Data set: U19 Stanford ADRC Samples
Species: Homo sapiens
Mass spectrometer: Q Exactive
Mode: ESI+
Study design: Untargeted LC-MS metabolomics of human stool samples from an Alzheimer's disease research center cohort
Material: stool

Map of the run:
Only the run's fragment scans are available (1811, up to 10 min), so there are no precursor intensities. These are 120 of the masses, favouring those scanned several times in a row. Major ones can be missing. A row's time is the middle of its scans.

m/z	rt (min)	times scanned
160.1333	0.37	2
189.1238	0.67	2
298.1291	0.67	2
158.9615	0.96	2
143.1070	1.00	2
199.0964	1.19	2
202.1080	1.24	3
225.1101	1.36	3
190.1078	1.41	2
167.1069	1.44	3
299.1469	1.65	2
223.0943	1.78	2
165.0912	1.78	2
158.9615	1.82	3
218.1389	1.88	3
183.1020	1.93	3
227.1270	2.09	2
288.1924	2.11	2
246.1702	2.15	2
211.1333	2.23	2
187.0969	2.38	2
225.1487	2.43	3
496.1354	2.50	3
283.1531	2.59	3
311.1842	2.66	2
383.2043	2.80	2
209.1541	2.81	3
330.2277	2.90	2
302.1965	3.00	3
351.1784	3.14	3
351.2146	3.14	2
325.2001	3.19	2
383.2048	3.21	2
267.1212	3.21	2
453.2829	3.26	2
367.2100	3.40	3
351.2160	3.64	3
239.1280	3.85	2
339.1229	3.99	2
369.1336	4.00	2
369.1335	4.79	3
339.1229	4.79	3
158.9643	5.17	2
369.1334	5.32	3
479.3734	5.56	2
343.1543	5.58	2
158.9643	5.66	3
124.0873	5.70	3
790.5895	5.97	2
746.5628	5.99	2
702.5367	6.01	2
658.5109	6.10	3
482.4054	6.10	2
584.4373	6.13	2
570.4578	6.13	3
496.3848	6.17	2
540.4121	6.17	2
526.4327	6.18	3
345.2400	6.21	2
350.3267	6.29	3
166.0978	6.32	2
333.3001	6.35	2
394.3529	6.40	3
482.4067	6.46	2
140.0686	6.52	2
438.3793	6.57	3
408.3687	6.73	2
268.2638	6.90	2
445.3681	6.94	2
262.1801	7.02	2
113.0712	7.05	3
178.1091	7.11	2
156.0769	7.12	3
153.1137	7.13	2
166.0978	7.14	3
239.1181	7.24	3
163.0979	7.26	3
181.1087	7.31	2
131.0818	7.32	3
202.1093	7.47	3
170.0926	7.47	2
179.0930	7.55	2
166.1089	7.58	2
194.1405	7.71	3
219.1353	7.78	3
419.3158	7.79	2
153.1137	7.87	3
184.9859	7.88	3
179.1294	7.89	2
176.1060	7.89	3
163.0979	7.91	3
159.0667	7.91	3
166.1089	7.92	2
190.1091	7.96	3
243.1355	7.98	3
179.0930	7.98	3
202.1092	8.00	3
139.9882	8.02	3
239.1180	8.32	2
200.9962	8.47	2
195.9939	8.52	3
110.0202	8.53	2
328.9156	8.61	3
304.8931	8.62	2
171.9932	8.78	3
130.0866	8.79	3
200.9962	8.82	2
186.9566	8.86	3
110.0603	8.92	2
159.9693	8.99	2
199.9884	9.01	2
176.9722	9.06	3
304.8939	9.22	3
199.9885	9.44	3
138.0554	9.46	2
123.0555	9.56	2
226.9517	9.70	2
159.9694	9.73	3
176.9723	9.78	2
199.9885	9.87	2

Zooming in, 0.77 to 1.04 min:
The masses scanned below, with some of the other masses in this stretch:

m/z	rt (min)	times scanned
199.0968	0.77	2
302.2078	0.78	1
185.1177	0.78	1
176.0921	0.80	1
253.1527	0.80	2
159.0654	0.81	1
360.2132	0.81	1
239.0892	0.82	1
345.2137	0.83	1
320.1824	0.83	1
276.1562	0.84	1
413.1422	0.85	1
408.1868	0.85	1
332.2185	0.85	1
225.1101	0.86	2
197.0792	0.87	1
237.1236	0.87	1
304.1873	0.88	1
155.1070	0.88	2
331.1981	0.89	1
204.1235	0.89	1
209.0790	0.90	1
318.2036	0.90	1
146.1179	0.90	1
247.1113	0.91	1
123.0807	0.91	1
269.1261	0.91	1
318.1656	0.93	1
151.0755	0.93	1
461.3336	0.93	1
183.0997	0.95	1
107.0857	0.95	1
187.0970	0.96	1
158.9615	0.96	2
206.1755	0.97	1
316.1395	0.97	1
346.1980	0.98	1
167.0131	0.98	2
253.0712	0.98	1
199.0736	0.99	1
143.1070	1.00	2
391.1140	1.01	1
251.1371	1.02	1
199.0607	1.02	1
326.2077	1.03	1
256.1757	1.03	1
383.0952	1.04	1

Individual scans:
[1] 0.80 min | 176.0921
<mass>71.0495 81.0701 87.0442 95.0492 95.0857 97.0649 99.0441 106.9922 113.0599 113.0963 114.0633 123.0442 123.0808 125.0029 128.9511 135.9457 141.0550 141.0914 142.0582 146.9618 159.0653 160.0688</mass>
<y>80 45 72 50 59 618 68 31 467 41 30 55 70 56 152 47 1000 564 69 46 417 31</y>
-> Composition C7H14NO4+; not identified further. (p = 1.00).
Peak formulas, by exact mass: 159.0653: C7H11O4+ (loss of NH3); 141.0550: C7H9O3+ (loss of H2O + NH3); 123.0442: C7H7O2+ (loss of 2 H2O + NH3); 113.0599: C6H9O2+ (loss of CH5NO2); 99.0441: C5H7O2+ (loss of C2H7NO2); 97.0649: C6H9O+ (loss of CH5NO3); 95.0492: C6H7O+; 87.0442: C4H7O2+ (loss of C3H7NO2); 81.0701: C6H9+ (loss of CH5NO4); 71.0495: C4H7O+ (loss of C3H7NO3)

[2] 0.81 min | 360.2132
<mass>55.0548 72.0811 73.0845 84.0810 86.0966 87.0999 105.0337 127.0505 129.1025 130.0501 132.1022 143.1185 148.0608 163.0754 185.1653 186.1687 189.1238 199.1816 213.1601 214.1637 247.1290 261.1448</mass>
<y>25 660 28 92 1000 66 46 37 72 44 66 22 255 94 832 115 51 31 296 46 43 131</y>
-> Ion C16H30N3O6+, likely [M+H]+ of C16H29N3O6; structure open. (p = 0.95). Class: Polypeptides.
Ranked candidates for C16H29N3O6 [M+H]+: 0.48 Ile-Val-Glu, CCC(C)C(N)C(=O)NC(C(=O)NC(CCC(=O)O)C(=O)O)C(C)C; 0.06 Leu-Val-Glu, CC(C)CC(N)C(=O)NC(C(=O)NC(CCC(=O)O)C(=O)O)C(C)C; 0.04 Val-Ile-Glu, CCC(C)C(NC(=O)C(N)C(C)C)C(=O)NC(CCC(=O)O)C(=O)O; 0.42 other
Peak formulas, by exact mass: 261.1448: C11H21N2O5+ (loss of C5H9NO); 247.1290: C10H19N2O5+ (loss of C6H11NO); 213.1601: C11H21N2O2+ (loss of C5H9NO4); 189.1238: C8H17N2O3+ (loss of C8H13NO3); 185.1653: C10H21N2O+ (loss of C6H9NO5); 163.0754: C10H11O2+; 148.0608: C5H10NO4+; 132.1022: C6H14NO2+; 130.0501: C5H8NO3+; 129.1025: C6H13N2O+; 105.0337: C7H5O+; 86.0966: C5H12N+; 84.0810: C5H10N+; 72.0811: C4H10N+

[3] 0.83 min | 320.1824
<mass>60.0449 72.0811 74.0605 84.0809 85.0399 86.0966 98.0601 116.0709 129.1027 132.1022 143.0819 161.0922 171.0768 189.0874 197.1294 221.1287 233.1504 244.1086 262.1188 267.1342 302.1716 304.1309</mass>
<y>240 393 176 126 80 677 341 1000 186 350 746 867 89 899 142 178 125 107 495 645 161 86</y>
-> Ion C13H26N3O6+, likely [M+H]+ of C13H25N3O6; structure open. (p = 0.95). Class: Carboxylic acids and derivatives.
Ranked candidates for C13H25N3O6 [M+H]+: 0.11 Ser-Thr-Ile, CCC(C)C(NC(=O)C(NC(=O)C(N)CO)C(C)O)C(=O)O; 0.09 Ser-Thr-Leu, CC(C)CC(NC(=O)C(NC(=O)C(N)CO)C(C)O)C(=O)O; 0.80 other
Peak formulas, by exact mass: 302.1716: C13H24N3O5+ (loss of H2O); 267.1342: C13H19N2O4+ (loss of 2 H2O + NH3); 233.1504: C10H21N2O4+ (loss of C3H5NO2); 221.1287: C12H17N2O2+; 197.1294: C10H17N2O2+ (loss of C3H9NO4); 189.0874: C7H13N2O4+ (loss of C6H13NO2); 171.0768: C7H11N2O3+ (loss of C6H15NO3); 161.0922: C6H13N2O3+ (loss of C7H13NO3); 143.0819: C6H11N2O2+ (loss of C7H15NO4); 132.1022: C6H14NO2+ (loss of C7H12N2O4); 129.1027: C6H13N2O+ (loss of C7H13NO5); 116.0709: C5H10NO2+; 98.0601: C5H8NO+; 86.0966: C5H12N+; 85.0399: C3H5N2O+; 84.0809: C5H10N+; 74.0605: C3H8NO+; 72.0811: C4H10N+; 60.0449: C2H6NO+

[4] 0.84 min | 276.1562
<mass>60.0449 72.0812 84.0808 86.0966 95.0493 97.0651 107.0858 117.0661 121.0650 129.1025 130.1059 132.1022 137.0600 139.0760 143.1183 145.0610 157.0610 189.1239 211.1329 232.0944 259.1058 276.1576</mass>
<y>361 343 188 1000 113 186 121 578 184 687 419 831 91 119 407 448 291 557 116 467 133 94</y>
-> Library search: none. No confident formula. Small ions: 157.0610 C6H9N2O3+, 145.0610 C5H9N2O3+, 143.1183 C7H15N2O+, 139.0760 C8H11O2+, 137.0600 C8H9O2+, 132.1022 C6H14NO2+, 129.1025 C6H13N2O+, 121.0650 C8H9O+, 117.0661 C4H9N2O2+, 107.0858 C8H11+, 97.0651 C6H9O+, 95.0493 C6H7O+, 86.0966 C5H12N+, 84.0808 C5H10N+, 72.0812 C4H10N+, 60.0449 C2H6NO+.

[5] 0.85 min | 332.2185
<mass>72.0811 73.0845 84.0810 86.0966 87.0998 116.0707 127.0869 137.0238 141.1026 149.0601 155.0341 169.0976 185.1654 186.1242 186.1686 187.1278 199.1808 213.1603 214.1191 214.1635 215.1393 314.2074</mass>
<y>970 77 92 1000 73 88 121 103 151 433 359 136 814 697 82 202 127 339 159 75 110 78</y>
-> Ion C15H30N3O5+, likely [M+H]+ of C15H29N3O5; structure open. (p = 0.95).
Ranked candidates for C15H29N3O5 [M+H]+: 0.05 Val-Ile-Thr, CCC(C)C(NC(=O)C(N)C(C)C)C(=O)NC(C(=O)O)C(C)O; 0.05 Val-Leu-Thr, CC(C)CC(NC(=O)C(N)C(C)C)C(=O)NC(C(=O)O)C(C)O; 0.90 other
Peak formulas, by exact mass: 314.2074: C15H28N3O4+ (loss of H2O); 215.1393: C10H19N2O3+ (loss of C5H11NO2); 214.1191: C9H16N3O3+ (loss of C6H14O2); 213.1603: C11H21N2O2+ (loss of C4H9NO3); 199.1808: C11H23N2O+ (loss of C4H7NO4); 186.1242: C8H16N3O2+ (loss of C7H14O3); 185.1654: C10H21N2O+ (loss of C5H9NO4); 169.0976: C8H13N2O2+ (loss of C7H17NO3); 155.0341: C7H7O4+; 149.0601: C9H9O2+; 141.1026: C7H13N2O+ (loss of C8H17NO4); 137.0238: C7H5O3+; 127.0869: C6H11N2O+; 116.0707: C5H10NO2+; 86.0966: C5H12N+; 84.0810: C5H10N+; 72.0811: C4H10N+

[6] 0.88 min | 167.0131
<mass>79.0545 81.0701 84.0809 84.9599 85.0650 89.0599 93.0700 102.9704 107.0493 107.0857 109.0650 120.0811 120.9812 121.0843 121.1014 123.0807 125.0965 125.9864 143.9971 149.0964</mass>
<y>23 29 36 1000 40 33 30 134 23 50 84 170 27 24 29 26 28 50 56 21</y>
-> Probably not a sample metabolite as such: calcium adduct ion, CaC5H7N2O2+. (p = 0.54)

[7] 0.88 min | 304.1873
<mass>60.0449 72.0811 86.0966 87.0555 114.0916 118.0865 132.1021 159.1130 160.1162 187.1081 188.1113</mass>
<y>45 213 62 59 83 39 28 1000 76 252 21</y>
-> Tentatively Ser-Val-Val, CC(C)C(NC(=O)C(NC(=O)C(N)CO)C(C)C)C(=O)O or a related isomer (C13H25N3O5, [M+H]+). (p = 0.66). Class: Polypeptides.
Peak formulas, by exact mass: 187.1081: C8H15N2O3+ (loss of C5H11NO2); 159.1130: C7H15N2O2+ (loss of C6H11NO3); 114.0916: C6H12NO+ (loss of C7H14N2O4); 87.0555: C3H7N2O+; 86.0966: C5H12N+; 72.0811: C4H10N+; 60.0449: C2H6NO+

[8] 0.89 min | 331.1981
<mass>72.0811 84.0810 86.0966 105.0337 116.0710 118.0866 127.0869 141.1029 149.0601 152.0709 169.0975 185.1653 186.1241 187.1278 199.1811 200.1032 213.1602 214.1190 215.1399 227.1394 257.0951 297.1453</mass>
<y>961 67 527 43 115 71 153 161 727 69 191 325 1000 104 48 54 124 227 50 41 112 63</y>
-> Tentatively Asn-Val-Val, CC(C)C(NC(=O)C(NC(=O)C(N)CC(N)=O)C(C)C)C(=O)O or a related isomer (C14H26N4O5, [M+H]+). (p = 0.52). Class: Polypeptides.
Ranked candidates for C14H26N4O5 [M+H]+: 0.37 Asn-Val-Val, CC(C)C(NC(=O)C(NC(=O)C(N)CC(N)=O)C(C)C)C(=O)O; 0.63 other
Peak formulas, by exact mass: 227.1394: C11H19N2O3+ (loss of C3H8N2O2); 215.1399: C10H19N2O3+ (loss of C4H8N2O2); 214.1190: C9H16N3O3+ (loss of C5H11NO2); 213.1602: C11H21N2O2+ (loss of C3H6N2O3); 200.1032: C8H14N3O3+ (loss of C6H13NO2); 199.1811: C11H23N2O+ (loss of C3H4N2O4); 186.1241: C8H16N3O2+ (loss of C6H11NO3); 185.1653: C10H21N2O+ (loss of C4H6N2O4); 169.0975: C8H13N2O2+ (loss of C6H14N2O3); 152.0709: C8H10NO2+ (loss of C6H17N3O3); 149.0601: C9H9O2+; 141.1029: C7H13N2O+ (loss of C7H14N2O4); 127.0869: C6H11N2O+; 118.0866: C5H12NO2+; 116.0710: C5H10NO2+; 105.0337: C7H5O+; 86.0966: C5H12N+; 84.0810: C5H10N+; 72.0811: C4H10N+

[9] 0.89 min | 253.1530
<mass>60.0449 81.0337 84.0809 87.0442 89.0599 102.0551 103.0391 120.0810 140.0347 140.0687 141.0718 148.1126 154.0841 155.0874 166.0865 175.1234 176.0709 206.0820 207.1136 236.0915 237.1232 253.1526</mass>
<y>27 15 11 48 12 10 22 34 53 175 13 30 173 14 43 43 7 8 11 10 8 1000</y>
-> Ion C11H22N2NaO3+, likely [M+Na]+ of C11H22N2O3; structure open. (p = 0.95). Class: Carboxylic acids and derivatives.
Peak formulas, by exact mass: 253.1526: C11H22N2NaO3+ (precursor); 175.1234: C11H15N2+; 166.0865: C9H12NO2+; 154.0841: C6H13NNaO2+ (loss of C5H9NO); 148.1126: C10H14N+; 140.0687: C5H11NNaO2+ (loss of C6H11NO); 120.0810: C8H10N+; 103.0391: C4H7O3+ (loss of C7H15N2Na); 102.0551: C4H8NO2+ (loss of C7H14NNaO); 87.0442: C4H7O2+ (loss of C7H15N2NaO); 84.0809: C5H10N+ (loss of C6H12NNaO3); 81.0337: C5H5O+; 60.0449: C2H6NO+ (loss of C9H16NNaO2)

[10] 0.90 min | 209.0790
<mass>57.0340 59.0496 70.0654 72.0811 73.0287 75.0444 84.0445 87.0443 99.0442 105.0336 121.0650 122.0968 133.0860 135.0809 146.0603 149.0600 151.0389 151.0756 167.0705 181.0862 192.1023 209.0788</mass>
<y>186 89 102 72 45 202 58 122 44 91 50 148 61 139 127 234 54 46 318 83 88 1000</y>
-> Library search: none. No confident formula. Small ions: 151.0389 C8H7O3+, 133.0860 C6H13O3+, 99.0442 C5H7O2+, 87.0443 C4H7O2+, 84.0445 C4H6NO+, 75.0444 C3H7O2+, 73.0287 C3H5O2+, 72.0811 C4H10N+, 70.0654 C4H8N+, 59.0496 C3H7O+, 57.0340 C3H5O+.

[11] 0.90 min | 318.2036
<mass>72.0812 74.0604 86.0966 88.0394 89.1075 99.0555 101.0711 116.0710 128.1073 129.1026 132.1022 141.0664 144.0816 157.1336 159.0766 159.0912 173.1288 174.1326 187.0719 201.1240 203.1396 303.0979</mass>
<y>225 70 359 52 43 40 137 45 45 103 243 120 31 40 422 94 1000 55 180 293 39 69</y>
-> Ion C14H28N3O5+, likely [M+H]+ of C14H27N3O5; structure open. (p = 0.99). Class: Polypeptides.
Ranked candidates for C14H27N3O5 [M+H]+: 0.16 Thr-Val-Val, CC(C)C(NC(=O)C(NC(=O)C(N)C(C)O)C(C)C)C(=O)O; 0.03 Ser-Leu-Val, CC(C)CC(NC(=O)C(N)CO)C(=O)NC(C(=O)O)C(C)C; 0.81 other
Peak formulas, by exact mass: 201.1240: C9H17N2O3+ (loss of C5H11NO2); 187.0719: C7H11N2O4+ (loss of C7H17NO); 173.1288: C8H17N2O2+ (loss of C6H11NO3); 159.0912: C10H11N2+; 159.0766: C6H11N2O3+ (loss of C8H17NO2); 157.1336: C8H17N2O+ (loss of C6H11NO4); 141.0664: C6H9N2O2+ (loss of C8H19NO3); 132.1022: C6H14NO2+ (loss of C8H14N2O3); 129.1026: C6H13N2O+ (loss of C8H15NO4); 128.1073: C7H14NO+ (loss of C7H14N2O4); 116.0710: C5H10NO2+; 101.0711: C4H9N2O+; 99.0555: C4H7N2O+; 89.1075: C4H13N2+; 88.0394: C3H6NO2+; 86.0966: C5H12N+; 74.0604: C3H8NO+; 72.0812: C4H10N+

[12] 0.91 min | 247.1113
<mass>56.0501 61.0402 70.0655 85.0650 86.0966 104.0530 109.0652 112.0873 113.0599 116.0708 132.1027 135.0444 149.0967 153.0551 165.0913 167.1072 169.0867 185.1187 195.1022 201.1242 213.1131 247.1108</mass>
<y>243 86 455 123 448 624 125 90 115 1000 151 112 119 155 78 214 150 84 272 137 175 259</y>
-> Tentative composition C10H19N2O3S+. (p = 0.58). Class: Carboxylic acids and derivatives.
Ranked candidates for C10H18N2O3S [M+H]+: 0.38 Methionylproline, CSCCC(N)C(=O)N1CCCC1C(=O)O; 0.62 other
Peak formulas, by exact mass: 247.1108: C10H19N2O3S+ (precursor); 201.1242: C9H17N2O3+ (loss of CH2S); 169.0867: C9H13O3+ (loss of CH6N2S); 167.1072: C10H15O2+ (loss of H4N2OS); 165.0913: C10H13O2+; 153.0551: C8H9O3+; 149.0967: C10H13O+; 135.0444: C8H7O2+; 132.1027: C6H14NO2+ (loss of C4H5NOS); 116.0708: C5H10NO2+ (loss of C5H9NOS); 113.0599: C6H9O2+ (loss of C4H10N2OS); 109.0652: C7H9O+ (loss of C3H10N2O2S); 104.0530: C4H10NS+ (loss of C6H9NO3); 86.0966: C5H12N+ (loss of C5H7NO3S); 85.0650: C5H9O+ (loss of C5H10N2O2S); 70.0655: C4H8N+ (loss of C6H11NO3S); 56.0501: C3H6N+ (loss of C7H13NO3S)

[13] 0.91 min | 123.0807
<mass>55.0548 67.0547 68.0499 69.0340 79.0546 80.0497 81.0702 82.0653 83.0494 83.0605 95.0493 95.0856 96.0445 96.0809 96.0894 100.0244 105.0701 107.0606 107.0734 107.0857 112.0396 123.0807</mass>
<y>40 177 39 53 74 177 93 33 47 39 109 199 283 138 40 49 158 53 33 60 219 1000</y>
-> Composition C8H11O+; not identified further.

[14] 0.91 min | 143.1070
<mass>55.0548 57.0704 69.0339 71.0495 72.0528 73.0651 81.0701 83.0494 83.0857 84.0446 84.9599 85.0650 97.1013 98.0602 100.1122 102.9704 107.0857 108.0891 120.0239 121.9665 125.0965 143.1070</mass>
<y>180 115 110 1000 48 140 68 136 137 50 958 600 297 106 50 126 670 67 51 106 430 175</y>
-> Ion C8H15O2+, likely [M+H]+ of C8H14O2; structure open. (p = 0.88).
Peak formulas, by exact mass: 143.1070: C8H15O2+ (precursor); 125.0965: C8H13O+ (loss of H2O); 107.0857: C8H11+ (loss of 2 H2O); 97.1013: C7H13+ (loss of CH2O2); 85.0650: C5H9O+ (loss of C3H6O); 83.0857: C6H11+ (loss of C2H4O2); 83.0494: C5H7O+ (loss of C3H8O); 81.0701: C6H9+ (loss of C2H6O2); 73.0651: C4H9O+ (loss of C4H6O); 71.0495: C4H7O+ (loss of C4H8O); 69.0339: C4H5O+ (loss of C4H10O); 57.0704: C4H9+ (loss of C4H6O2); 55.0548: C4H7+ (loss of C4H8O2)

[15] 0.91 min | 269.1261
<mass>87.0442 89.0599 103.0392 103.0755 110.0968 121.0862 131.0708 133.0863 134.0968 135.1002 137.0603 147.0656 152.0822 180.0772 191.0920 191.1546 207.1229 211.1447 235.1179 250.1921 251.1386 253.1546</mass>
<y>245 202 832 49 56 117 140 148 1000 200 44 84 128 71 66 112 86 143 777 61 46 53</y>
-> Tentative composition C11H22KN2O3+. Another ion of the same compound would help confirm this. (p = 0.55).
Peak formulas, by exact mass: 211.1447: C11H19N2O2+; 137.0603: C8H9O2+; 134.0968: C9H12N+; 131.0708: C6H11O3+ (loss of C5H11KN2); 121.0862: C5H13O3+ (loss of C6H9KN2); 110.0968: C7H12N+ (loss of C4H10KNO3); 103.0755: C5H11O2+ (loss of C6H11KN2O); 103.0392: C4H7O3+ (loss of C7H15KN2); 87.0442: C4H7O2+ (loss of C7H15KN2O)

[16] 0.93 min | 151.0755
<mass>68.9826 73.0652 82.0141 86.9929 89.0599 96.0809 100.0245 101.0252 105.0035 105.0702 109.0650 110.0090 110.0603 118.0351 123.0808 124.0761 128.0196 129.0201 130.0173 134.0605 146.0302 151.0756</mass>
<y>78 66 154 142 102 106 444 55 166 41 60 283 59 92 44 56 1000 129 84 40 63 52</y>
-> Composition C9H11O2+; not identified further. This scan alone may not settle the call. Much of the strong signal is not assigned to this ion.

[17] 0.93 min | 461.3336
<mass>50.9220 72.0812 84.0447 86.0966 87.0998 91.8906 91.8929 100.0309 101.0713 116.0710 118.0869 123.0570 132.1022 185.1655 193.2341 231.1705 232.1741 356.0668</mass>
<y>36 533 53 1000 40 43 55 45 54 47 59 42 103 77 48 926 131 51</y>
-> Composition C22H45N4O6+; not identified further. (p = 0.98). Class: Carboxylic acids and derivatives.
Peak formulas, by exact mass: 231.1705: C11H23N2O3+; 185.1655: C10H21N2O+; 132.1022: C6H14NO2+; 118.0869: C5H12NO2+; 116.0710: C5H10NO2+; 101.0713: C4H9N2O+; 86.0966: C5H12N+; 84.0447: C4H6NO+; 72.0812: C4H10N+

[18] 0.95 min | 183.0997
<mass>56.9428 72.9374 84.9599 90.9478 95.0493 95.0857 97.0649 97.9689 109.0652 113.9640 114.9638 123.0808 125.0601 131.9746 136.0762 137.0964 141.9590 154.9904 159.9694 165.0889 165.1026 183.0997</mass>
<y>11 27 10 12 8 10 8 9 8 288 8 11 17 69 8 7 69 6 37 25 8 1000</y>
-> Likely inorganic or metal-containing ion. This scan alone may not settle the call. (p = 0.78)

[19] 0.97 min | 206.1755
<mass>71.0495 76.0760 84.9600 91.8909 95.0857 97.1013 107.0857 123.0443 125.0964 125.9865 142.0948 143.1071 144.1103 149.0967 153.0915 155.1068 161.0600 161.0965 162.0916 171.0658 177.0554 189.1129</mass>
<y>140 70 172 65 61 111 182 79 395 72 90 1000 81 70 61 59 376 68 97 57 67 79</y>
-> Ion C10H24NO3+, likely [M+NH4]+ of C10H20O3; structure open. (p = 0.87).
Peak formulas, by exact mass: 143.1071: C8H15O2+; 125.0964: C8H13O+; 107.0857: C8H11+; 97.1013: C7H13+; 95.0857: C7H11+; 71.0495: C4H7O+

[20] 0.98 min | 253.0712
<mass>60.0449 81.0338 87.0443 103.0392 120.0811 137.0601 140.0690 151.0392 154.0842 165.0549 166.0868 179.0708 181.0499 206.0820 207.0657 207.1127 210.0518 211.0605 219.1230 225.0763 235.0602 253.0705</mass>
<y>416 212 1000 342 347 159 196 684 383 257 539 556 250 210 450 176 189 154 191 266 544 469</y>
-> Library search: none. No confident formula. Precursor loses H2O to 235.0602, CO to 225.0763, CH2O2 to 207.0657, C2H2O3 to 179.0708. Small ions: 137.0601 C8H9O2+, 103.0392 C4H7O3+, 87.0443 C4H7O2+, 81.0338 C5H5O+, 60.0449 C2H6NO+.

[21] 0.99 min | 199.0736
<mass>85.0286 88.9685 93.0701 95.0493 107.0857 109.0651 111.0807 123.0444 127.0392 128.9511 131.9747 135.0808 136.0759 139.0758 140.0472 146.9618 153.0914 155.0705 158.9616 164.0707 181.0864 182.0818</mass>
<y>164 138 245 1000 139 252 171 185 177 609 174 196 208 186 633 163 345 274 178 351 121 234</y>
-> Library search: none. No confident formula. Small ions: 155.0705 C8H11O3+, 136.0759 C8H10NO+, 135.0808 C9H11O+, 127.0392 C6H7O3+, 123.0444 C7H7O2+, 111.0807 C7H11O+, 109.0651 C7H9O+, 107.0857 C8H11+, 95.0493 C6H7O+, 93.0701 C7H9+, 85.0286 C4H5O2+.

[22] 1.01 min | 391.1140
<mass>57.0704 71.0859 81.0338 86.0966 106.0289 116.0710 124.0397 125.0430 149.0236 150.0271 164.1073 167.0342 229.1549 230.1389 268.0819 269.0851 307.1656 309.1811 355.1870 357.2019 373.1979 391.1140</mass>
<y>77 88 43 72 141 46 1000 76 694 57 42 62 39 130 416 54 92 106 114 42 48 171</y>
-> Tentatively O=C(OC1C(O)C(O)C(OC(=O)c2cccnc2)C(O)C1O)c1cccnc1 or a related isomer (C18H18N2O8, [M+H]+). (p = 0.52). Class: Pyridines and derivatives.
Ranked candidates for C18H18N2O8 [M+H]+: 0.13 O=C(OC1C(O)C(O)C(OC(=O)c2cccnc2)C(O)C1O)c1cccnc1; 0.04 O=C(OCC1OC(OC(=O)c2cccnc2)C(O)C(O)C1O)c1cccnc1 (in silico); 0.83 other
Peak formulas, by exact mass: 391.1140: C18H19N2O8+ (precursor); 268.0819: C12H14NO6+ (loss of C6H5NO2); 167.0342: C8H7O4+; 164.1073: C10H14NO+; 149.0236: C8H5O3+; 124.0397: C6H6NO2+; 116.0710: C5H10NO2+; 106.0289: C6H4NO+; 86.0966: C5H12N+; 81.0338: C5H5O+; 71.0859: C5H11+; 57.0704: C4H9+

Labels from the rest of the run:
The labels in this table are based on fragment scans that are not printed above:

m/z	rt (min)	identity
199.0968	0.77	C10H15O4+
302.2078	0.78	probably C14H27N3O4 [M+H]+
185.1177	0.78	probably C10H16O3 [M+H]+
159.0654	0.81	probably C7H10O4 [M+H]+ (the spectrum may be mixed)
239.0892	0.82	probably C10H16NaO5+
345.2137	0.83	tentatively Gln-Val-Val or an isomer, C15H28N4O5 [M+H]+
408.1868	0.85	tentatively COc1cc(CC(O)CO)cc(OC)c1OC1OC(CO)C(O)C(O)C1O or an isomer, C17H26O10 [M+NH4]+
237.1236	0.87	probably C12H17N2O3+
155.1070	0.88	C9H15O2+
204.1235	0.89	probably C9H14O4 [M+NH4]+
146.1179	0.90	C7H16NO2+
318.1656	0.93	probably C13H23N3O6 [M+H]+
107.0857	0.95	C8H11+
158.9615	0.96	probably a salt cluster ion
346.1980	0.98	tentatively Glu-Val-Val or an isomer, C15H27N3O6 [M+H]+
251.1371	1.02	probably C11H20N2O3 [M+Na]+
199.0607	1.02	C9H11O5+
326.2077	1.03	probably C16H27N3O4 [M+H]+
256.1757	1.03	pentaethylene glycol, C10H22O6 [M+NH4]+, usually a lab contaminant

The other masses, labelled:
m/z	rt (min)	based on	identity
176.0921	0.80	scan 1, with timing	probably [M+NH4]+ of the molecule that gives 159.0654 (C7H10O4)
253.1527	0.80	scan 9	probably C11H22N2O3 [M+Na]+
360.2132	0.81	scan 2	probably C16H29N3O6 [M+H]+
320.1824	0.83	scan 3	probably C13H25N3O6 [M+H]+
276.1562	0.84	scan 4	not assigned
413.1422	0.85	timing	probably [M+Na]+ of the molecule that gives 408.1868 (tentatively COc1cc(CC(O)CO)cc(OC)c1OC1OC(CO)C(O)C(O)C1O or an isomer)
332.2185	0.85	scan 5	probably C15H29N3O5 [M+H]+
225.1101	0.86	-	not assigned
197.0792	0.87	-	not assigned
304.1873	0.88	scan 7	tentatively Ser-Val-Val or an isomer, C13H25N3O5 [M+H]+
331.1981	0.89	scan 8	tentatively Asn-Val-Val or an isomer, C14H26N4O5 [M+H]+
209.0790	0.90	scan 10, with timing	probably [M+Na]+ of the molecule that gives 204.1235 (C9H14O4)
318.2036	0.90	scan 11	probably C14H27N3O5 [M+H]+
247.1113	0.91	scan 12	tentatively C10H19N2O3S+
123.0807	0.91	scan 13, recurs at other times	probably C8H11O+ (perhaps background, or a peak's tail)
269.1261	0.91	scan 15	tentatively C11H22KN2O3+
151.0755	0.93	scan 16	probably C9H11O2+ (the spectrum may be mixed)
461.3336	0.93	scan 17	C22H45N4O6+
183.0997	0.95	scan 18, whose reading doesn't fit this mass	not assigned
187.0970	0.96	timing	probably [M+H]+ of the molecule that gives 204.1235 (C9H14O4)
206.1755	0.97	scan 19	probably C10H20O3 [M+NH4]+
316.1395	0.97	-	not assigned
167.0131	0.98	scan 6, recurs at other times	probably a calcium adduct ion (perhaps background, or a peak's tail)
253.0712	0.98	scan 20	not assigned
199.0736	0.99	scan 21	not assigned
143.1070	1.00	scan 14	probably C8H14O2 [M+H]+
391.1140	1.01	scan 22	tentatively O=C(OC1C(O)C(O)C(OC(=O)c2cccnc2)C(O)C1O)c1cccnc1 or an isomer, C18H18N2O8 [M+H]+
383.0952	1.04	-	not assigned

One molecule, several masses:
- At 0.81 min, 2 masses probably come from one molecule, C7H10O4: 159.0654 [M+H]+ and 176.0921 [M+NH4]+.
- At 0.85 min, 2 masses probably come from one molecule, tentatively COc1cc(CC(O)CO)cc(OC)c1OC1OC(CO)C(O)C(O)C1O or an isomer (C17H26O10): 408.1868 [M+NH4]+ and 413.1422 [M+Na]+.
- At 0.89 min, 3 masses probably come from one molecule, C9H14O4: 204.1235 [M+NH4]+, 187.0970 [M+H]+ and 209.0790 [M+Na]+.